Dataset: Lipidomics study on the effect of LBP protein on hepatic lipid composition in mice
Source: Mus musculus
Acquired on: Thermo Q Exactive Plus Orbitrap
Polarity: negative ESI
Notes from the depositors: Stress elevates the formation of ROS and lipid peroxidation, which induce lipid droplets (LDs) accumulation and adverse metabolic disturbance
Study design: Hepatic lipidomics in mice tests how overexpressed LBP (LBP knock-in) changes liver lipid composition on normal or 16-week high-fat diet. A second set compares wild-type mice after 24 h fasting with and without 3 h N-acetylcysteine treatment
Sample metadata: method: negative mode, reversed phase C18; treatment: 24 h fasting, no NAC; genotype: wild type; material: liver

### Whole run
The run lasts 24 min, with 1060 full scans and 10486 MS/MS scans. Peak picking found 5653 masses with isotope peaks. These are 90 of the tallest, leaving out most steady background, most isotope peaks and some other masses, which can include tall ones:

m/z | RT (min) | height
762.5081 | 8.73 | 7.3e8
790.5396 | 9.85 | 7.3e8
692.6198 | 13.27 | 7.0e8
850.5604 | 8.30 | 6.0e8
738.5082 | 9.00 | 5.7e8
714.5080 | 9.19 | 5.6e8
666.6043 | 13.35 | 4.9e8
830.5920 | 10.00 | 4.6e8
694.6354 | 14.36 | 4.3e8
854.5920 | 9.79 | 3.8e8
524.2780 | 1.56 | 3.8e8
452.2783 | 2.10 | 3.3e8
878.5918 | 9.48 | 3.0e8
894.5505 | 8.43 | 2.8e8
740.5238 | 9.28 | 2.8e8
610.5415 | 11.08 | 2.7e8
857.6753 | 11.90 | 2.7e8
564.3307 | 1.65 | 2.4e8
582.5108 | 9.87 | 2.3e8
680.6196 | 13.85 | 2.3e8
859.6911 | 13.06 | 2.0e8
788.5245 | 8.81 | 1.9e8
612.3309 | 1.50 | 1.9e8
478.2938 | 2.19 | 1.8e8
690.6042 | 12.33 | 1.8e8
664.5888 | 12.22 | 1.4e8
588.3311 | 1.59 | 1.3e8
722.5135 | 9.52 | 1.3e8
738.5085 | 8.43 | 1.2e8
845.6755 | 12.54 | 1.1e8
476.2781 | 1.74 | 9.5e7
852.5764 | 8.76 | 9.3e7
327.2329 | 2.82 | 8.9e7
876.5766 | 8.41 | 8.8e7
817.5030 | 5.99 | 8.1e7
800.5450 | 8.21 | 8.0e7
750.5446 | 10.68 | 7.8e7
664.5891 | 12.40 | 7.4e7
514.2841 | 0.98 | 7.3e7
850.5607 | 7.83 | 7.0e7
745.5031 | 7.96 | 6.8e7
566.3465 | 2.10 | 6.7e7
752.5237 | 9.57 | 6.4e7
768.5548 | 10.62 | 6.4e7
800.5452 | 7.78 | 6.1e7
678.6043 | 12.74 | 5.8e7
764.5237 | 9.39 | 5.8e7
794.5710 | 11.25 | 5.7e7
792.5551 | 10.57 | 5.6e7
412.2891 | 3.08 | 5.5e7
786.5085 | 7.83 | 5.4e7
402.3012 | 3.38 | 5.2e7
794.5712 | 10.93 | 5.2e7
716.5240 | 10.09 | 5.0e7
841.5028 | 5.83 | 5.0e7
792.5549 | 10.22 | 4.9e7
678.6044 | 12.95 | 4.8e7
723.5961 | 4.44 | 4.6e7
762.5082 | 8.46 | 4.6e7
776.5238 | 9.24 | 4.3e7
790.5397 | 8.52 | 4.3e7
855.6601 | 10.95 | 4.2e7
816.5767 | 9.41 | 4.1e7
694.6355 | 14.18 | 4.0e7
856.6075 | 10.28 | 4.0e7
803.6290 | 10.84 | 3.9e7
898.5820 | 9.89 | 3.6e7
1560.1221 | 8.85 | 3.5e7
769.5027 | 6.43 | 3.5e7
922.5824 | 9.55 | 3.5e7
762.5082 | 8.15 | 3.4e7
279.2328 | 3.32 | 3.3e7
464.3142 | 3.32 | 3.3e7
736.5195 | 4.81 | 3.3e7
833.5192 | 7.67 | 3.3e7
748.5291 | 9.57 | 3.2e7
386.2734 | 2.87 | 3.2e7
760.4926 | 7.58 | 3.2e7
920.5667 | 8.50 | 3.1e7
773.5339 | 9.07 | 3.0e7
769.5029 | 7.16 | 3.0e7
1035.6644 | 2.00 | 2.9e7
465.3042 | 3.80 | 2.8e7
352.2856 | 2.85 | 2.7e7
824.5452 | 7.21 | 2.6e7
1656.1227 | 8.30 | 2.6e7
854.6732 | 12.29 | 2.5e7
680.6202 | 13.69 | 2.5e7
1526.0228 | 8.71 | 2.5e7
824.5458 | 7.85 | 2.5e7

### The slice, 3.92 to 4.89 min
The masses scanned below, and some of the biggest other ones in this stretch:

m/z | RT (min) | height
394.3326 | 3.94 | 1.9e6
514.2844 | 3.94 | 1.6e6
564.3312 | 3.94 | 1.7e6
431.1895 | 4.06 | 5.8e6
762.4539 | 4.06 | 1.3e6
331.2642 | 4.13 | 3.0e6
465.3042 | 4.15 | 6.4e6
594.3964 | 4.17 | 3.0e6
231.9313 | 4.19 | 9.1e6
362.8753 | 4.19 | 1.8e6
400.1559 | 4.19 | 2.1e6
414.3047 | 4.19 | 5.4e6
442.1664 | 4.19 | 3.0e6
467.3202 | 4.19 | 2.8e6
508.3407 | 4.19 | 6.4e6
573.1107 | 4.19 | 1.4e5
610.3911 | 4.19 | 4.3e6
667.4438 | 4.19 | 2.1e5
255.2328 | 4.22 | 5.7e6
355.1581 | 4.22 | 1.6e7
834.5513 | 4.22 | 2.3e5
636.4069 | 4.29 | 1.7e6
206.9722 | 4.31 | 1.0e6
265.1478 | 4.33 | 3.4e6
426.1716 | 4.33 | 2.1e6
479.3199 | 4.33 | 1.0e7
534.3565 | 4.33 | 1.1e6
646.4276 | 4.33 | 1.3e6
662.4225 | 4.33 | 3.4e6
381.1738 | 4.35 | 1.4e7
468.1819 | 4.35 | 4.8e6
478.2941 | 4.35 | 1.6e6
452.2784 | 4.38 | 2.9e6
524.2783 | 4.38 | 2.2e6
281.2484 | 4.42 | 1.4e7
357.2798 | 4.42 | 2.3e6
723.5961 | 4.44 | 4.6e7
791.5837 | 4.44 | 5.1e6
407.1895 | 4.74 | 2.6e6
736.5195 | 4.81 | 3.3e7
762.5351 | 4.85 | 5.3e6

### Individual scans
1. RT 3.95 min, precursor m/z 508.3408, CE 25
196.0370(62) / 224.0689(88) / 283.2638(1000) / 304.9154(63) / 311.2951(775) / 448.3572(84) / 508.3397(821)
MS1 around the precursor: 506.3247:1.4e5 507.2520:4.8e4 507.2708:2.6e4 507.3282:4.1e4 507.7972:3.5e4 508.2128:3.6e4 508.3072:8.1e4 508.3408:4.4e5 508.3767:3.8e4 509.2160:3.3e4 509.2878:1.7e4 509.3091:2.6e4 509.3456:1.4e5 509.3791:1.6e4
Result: LPE 20:0, C25H52NO7P, [M-H]-; lysophosphatidylethanolamine by its class-specific fragments.
Peak formulas, by exact mass: m/z 196.0370 C5H11NO5P- | m/z 224.0689 C7H15NO5P- | m/z 283.2638 C18H35O2- | m/z 311.2951 C20H39O2- | m/z 508.3397 C25H51NO7P- precursor

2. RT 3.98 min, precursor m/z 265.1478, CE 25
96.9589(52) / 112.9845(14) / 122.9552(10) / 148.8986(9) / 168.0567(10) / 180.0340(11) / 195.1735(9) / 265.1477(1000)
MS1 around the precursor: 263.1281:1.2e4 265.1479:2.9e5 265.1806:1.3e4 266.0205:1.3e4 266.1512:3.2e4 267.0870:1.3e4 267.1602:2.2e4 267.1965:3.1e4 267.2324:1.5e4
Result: Ion formula C12H25O4S-; adduct and structure open. This scan alone may not settle the call.

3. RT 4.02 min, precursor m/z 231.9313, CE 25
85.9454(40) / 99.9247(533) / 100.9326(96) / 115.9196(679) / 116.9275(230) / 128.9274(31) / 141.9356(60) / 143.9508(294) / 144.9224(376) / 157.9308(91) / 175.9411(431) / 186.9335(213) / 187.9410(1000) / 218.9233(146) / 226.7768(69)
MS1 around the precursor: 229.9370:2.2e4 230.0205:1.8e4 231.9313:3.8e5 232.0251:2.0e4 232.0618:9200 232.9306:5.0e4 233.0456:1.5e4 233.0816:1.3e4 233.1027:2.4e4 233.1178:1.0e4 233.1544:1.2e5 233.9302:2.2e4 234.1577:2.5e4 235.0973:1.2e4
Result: Likely inorganic or metal-containing ion.

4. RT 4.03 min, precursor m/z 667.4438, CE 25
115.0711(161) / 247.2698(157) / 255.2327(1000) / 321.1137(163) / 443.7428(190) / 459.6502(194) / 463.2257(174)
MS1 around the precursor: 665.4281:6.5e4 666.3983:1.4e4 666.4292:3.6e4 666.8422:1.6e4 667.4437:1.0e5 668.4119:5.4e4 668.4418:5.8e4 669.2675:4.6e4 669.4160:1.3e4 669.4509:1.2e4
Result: Ion formula probably C37H63O10-.
Peak formulas, by exact mass: m/z 255.2327 C16H31O2- | m/z 321.1137 C20H17O4-

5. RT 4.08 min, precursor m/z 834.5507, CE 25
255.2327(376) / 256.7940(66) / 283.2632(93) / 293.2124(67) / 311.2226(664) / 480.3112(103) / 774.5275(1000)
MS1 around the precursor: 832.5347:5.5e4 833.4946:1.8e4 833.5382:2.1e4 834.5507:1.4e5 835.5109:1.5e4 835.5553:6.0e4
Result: Probably PC 34:2;O2, C42H80NO10P, as [M+HCOO]-.
Peak formulas, by exact mass: m/z 255.2327 C16H31O2- | m/z 283.2632 C18H35O2- | m/z 293.2124 C18H29O3- | m/z 311.2226 C18H31O4- | m/z 774.5275 C41H77NO10P-

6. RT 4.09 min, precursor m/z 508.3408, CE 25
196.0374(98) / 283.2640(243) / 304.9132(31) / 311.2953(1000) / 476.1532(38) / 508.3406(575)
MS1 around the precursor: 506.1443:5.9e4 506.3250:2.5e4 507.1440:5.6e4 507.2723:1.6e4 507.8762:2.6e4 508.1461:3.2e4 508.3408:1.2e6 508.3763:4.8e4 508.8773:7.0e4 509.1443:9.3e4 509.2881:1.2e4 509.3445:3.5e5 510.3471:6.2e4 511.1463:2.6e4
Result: Lipid: LPE 20:0 (C25H52NO7P, [M-H]-).
Peak formulas, by exact mass: m/z 196.0374 C5H11NO5P- | m/z 283.2640 C18H35O2- | m/z 311.2953 C20H39O2- | m/z 508.3406 C25H51NO7P- precursor

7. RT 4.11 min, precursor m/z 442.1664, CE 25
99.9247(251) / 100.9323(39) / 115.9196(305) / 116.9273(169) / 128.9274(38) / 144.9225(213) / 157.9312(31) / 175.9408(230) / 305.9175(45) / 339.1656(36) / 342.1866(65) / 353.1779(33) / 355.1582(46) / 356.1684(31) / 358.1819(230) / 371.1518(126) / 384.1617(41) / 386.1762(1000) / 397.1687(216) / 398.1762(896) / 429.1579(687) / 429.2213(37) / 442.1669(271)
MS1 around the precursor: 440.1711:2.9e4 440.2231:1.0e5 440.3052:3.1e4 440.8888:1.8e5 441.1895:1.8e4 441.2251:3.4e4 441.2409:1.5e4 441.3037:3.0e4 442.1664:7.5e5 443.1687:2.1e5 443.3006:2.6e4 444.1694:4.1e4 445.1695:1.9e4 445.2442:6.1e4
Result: Reads as iron adduct ion (FeC17H37NO6Cl-).

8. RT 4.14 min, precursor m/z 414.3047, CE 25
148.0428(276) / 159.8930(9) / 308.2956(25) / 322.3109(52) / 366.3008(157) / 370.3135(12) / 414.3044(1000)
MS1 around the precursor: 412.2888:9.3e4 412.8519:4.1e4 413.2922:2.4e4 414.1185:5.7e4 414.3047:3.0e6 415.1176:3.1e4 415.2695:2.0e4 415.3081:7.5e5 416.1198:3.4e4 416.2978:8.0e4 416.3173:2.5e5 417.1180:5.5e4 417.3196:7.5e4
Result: N-Stearoyl Methionine, CCCCCCCCCCCCCCCCCC(=O)NC(CCSC)C(=O)O or a close isomer (C23H45NO3S, [M-H]-).
Peak formulas, by exact mass: m/z 148.0428 C5H10NO2S- | m/z 308.2956 C20H38NO- | m/z 322.3109 C21H40NO- | m/z 366.3008 C22H40NO3- | m/z 370.3135 C22H44NOS- | m/z 414.3044 C23H44NO3S- precursor

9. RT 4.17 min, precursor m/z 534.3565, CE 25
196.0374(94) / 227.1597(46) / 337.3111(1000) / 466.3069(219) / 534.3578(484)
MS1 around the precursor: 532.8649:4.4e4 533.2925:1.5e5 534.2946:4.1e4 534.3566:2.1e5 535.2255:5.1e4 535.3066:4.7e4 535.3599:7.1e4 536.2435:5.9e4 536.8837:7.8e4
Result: lysophosphatidylethanolamine; LPE 22:1; C27H54NO7P; [M-H]-.
Peak formulas, by exact mass: m/z 196.0374 C5H11NO5P- | m/z 337.3111 C22H41O2- | m/z 534.3578 C27H53NO7P- precursor

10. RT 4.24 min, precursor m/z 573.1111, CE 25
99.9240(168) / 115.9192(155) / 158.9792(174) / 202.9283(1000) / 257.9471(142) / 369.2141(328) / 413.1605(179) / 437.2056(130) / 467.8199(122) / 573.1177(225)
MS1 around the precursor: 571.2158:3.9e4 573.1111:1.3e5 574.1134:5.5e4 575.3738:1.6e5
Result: Likely inorganic or metal-containing ion.

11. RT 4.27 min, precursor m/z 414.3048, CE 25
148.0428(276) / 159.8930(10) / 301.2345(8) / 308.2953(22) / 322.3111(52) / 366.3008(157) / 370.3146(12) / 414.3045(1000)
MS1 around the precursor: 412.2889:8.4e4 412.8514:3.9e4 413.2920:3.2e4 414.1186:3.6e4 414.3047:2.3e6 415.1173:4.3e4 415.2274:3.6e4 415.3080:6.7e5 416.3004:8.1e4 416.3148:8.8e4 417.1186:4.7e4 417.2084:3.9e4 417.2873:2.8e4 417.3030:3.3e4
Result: N-Stearoyl Methionine, CCCCCCCCCCCCCCCCCC(=O)NC(CCSC)C(=O)O or a close isomer (C23H45NO3S, [M-H]-). Likely class: Carboxylic acids and derivatives.
Peak formulas, by exact mass: m/z 148.0428 C5H10NO2S- | m/z 308.2953 C20H38NO- | m/z 322.3111 C21H40NO- | m/z 366.3008 C22H40NO3- | m/z 370.3146 C22H44NOS- | m/z 414.3045 C23H44NO3S- precursor

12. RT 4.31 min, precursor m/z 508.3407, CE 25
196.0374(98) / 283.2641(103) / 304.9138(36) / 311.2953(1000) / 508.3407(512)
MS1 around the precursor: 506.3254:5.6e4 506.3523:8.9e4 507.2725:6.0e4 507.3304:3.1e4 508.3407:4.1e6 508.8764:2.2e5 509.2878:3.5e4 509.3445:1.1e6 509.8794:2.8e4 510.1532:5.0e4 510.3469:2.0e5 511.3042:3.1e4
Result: LPE 20:0, C25H52NO7P, [M-H]-; lysophosphatidylethanolamine by its class-specific fragments.
Peak formulas, by exact mass: m/z 196.0374 C5H11NO5P- | m/z 283.2641 C18H35O2- | m/z 311.2953 C20H39O2- | m/z 508.3407 C25H51NO7P- precursor

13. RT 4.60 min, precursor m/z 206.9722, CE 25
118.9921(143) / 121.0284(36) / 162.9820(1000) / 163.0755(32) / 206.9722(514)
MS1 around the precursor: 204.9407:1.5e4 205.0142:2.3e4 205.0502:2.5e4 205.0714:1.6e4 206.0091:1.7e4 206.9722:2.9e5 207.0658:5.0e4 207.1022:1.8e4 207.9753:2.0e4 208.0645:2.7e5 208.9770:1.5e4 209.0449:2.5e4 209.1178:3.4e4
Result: Likely inorganic or metal-containing ion.

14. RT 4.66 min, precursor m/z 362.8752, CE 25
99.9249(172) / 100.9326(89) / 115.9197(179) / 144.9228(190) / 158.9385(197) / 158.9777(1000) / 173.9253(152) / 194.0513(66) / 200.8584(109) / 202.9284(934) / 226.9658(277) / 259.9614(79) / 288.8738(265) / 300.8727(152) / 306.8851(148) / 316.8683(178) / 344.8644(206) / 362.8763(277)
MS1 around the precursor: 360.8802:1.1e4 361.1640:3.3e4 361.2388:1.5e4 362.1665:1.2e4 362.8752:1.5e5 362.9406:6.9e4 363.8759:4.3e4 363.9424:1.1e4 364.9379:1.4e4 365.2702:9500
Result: Likely inorganic or metal-containing ion.

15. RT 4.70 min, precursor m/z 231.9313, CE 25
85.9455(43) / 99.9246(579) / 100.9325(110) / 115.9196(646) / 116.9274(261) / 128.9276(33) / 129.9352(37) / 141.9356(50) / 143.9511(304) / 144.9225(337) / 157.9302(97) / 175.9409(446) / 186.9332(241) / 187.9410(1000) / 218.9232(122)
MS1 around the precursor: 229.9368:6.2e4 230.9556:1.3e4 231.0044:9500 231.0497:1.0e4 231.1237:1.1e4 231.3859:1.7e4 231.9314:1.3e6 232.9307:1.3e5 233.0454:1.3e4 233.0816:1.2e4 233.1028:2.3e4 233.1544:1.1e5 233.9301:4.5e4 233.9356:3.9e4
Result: Likely inorganic or metal-containing ion.

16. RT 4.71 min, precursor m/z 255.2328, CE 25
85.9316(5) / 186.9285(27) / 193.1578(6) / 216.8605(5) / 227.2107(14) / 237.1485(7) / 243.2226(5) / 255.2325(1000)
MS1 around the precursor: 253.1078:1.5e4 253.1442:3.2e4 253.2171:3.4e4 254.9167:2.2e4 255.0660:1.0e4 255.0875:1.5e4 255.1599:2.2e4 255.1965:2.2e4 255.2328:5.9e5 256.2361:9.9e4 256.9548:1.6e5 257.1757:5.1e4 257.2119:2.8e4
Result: Likely inorganic or metal-containing ion. This scan alone may not settle the call.

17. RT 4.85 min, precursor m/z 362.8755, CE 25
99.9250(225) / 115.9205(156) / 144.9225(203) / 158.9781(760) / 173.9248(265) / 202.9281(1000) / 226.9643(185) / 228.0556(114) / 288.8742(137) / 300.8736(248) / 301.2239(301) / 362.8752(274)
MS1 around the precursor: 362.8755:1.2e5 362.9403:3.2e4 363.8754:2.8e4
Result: Likely inorganic or metal-containing ion.

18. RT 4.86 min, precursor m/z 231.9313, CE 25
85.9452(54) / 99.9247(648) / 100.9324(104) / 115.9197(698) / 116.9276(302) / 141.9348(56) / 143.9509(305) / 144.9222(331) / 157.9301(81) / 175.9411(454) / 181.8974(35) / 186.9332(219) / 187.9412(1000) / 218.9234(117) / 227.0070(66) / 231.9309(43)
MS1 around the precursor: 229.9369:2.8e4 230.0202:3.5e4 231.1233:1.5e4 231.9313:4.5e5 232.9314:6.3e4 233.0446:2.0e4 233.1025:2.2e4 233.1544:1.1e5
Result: Likely inorganic or metal-containing ion.

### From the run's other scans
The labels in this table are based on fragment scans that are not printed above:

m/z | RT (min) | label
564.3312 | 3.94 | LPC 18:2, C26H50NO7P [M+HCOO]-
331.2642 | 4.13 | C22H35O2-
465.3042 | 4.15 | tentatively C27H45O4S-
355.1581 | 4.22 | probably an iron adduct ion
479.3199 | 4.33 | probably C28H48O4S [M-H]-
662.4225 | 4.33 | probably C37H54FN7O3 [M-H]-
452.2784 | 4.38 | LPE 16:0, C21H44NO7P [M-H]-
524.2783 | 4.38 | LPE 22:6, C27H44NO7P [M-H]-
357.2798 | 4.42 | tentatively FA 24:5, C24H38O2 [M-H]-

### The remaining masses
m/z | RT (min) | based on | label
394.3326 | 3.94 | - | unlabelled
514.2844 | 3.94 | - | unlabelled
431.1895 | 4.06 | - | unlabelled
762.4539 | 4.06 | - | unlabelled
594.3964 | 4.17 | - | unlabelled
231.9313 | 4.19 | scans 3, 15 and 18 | probably an inorganic or metal-containing ion
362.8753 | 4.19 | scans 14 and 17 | probably an inorganic or metal-containing ion
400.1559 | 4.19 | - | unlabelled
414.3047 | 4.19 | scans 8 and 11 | N-Stearoyl Methionine or an isomer, C23H45NO3S [M-H]-
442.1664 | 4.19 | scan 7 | probably an iron adduct ion
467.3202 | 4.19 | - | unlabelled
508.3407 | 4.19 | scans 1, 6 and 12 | LPE 20:0, C25H52NO7P [M-H]-
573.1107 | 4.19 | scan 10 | probably an inorganic or metal-containing ion
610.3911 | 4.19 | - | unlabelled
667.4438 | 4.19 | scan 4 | tentatively C37H63O10-
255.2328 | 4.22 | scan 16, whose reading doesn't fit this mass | unlabelled
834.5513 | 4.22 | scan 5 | likely PC 34:2;O2, C42H80NO10P [M+HCOO]-
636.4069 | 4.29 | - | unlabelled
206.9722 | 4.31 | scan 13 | probably an inorganic or metal-containing ion
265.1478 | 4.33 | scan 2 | probably C12H25O4S-
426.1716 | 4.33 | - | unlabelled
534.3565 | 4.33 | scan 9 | LPE 22:1, C27H54NO7P [M-H]-
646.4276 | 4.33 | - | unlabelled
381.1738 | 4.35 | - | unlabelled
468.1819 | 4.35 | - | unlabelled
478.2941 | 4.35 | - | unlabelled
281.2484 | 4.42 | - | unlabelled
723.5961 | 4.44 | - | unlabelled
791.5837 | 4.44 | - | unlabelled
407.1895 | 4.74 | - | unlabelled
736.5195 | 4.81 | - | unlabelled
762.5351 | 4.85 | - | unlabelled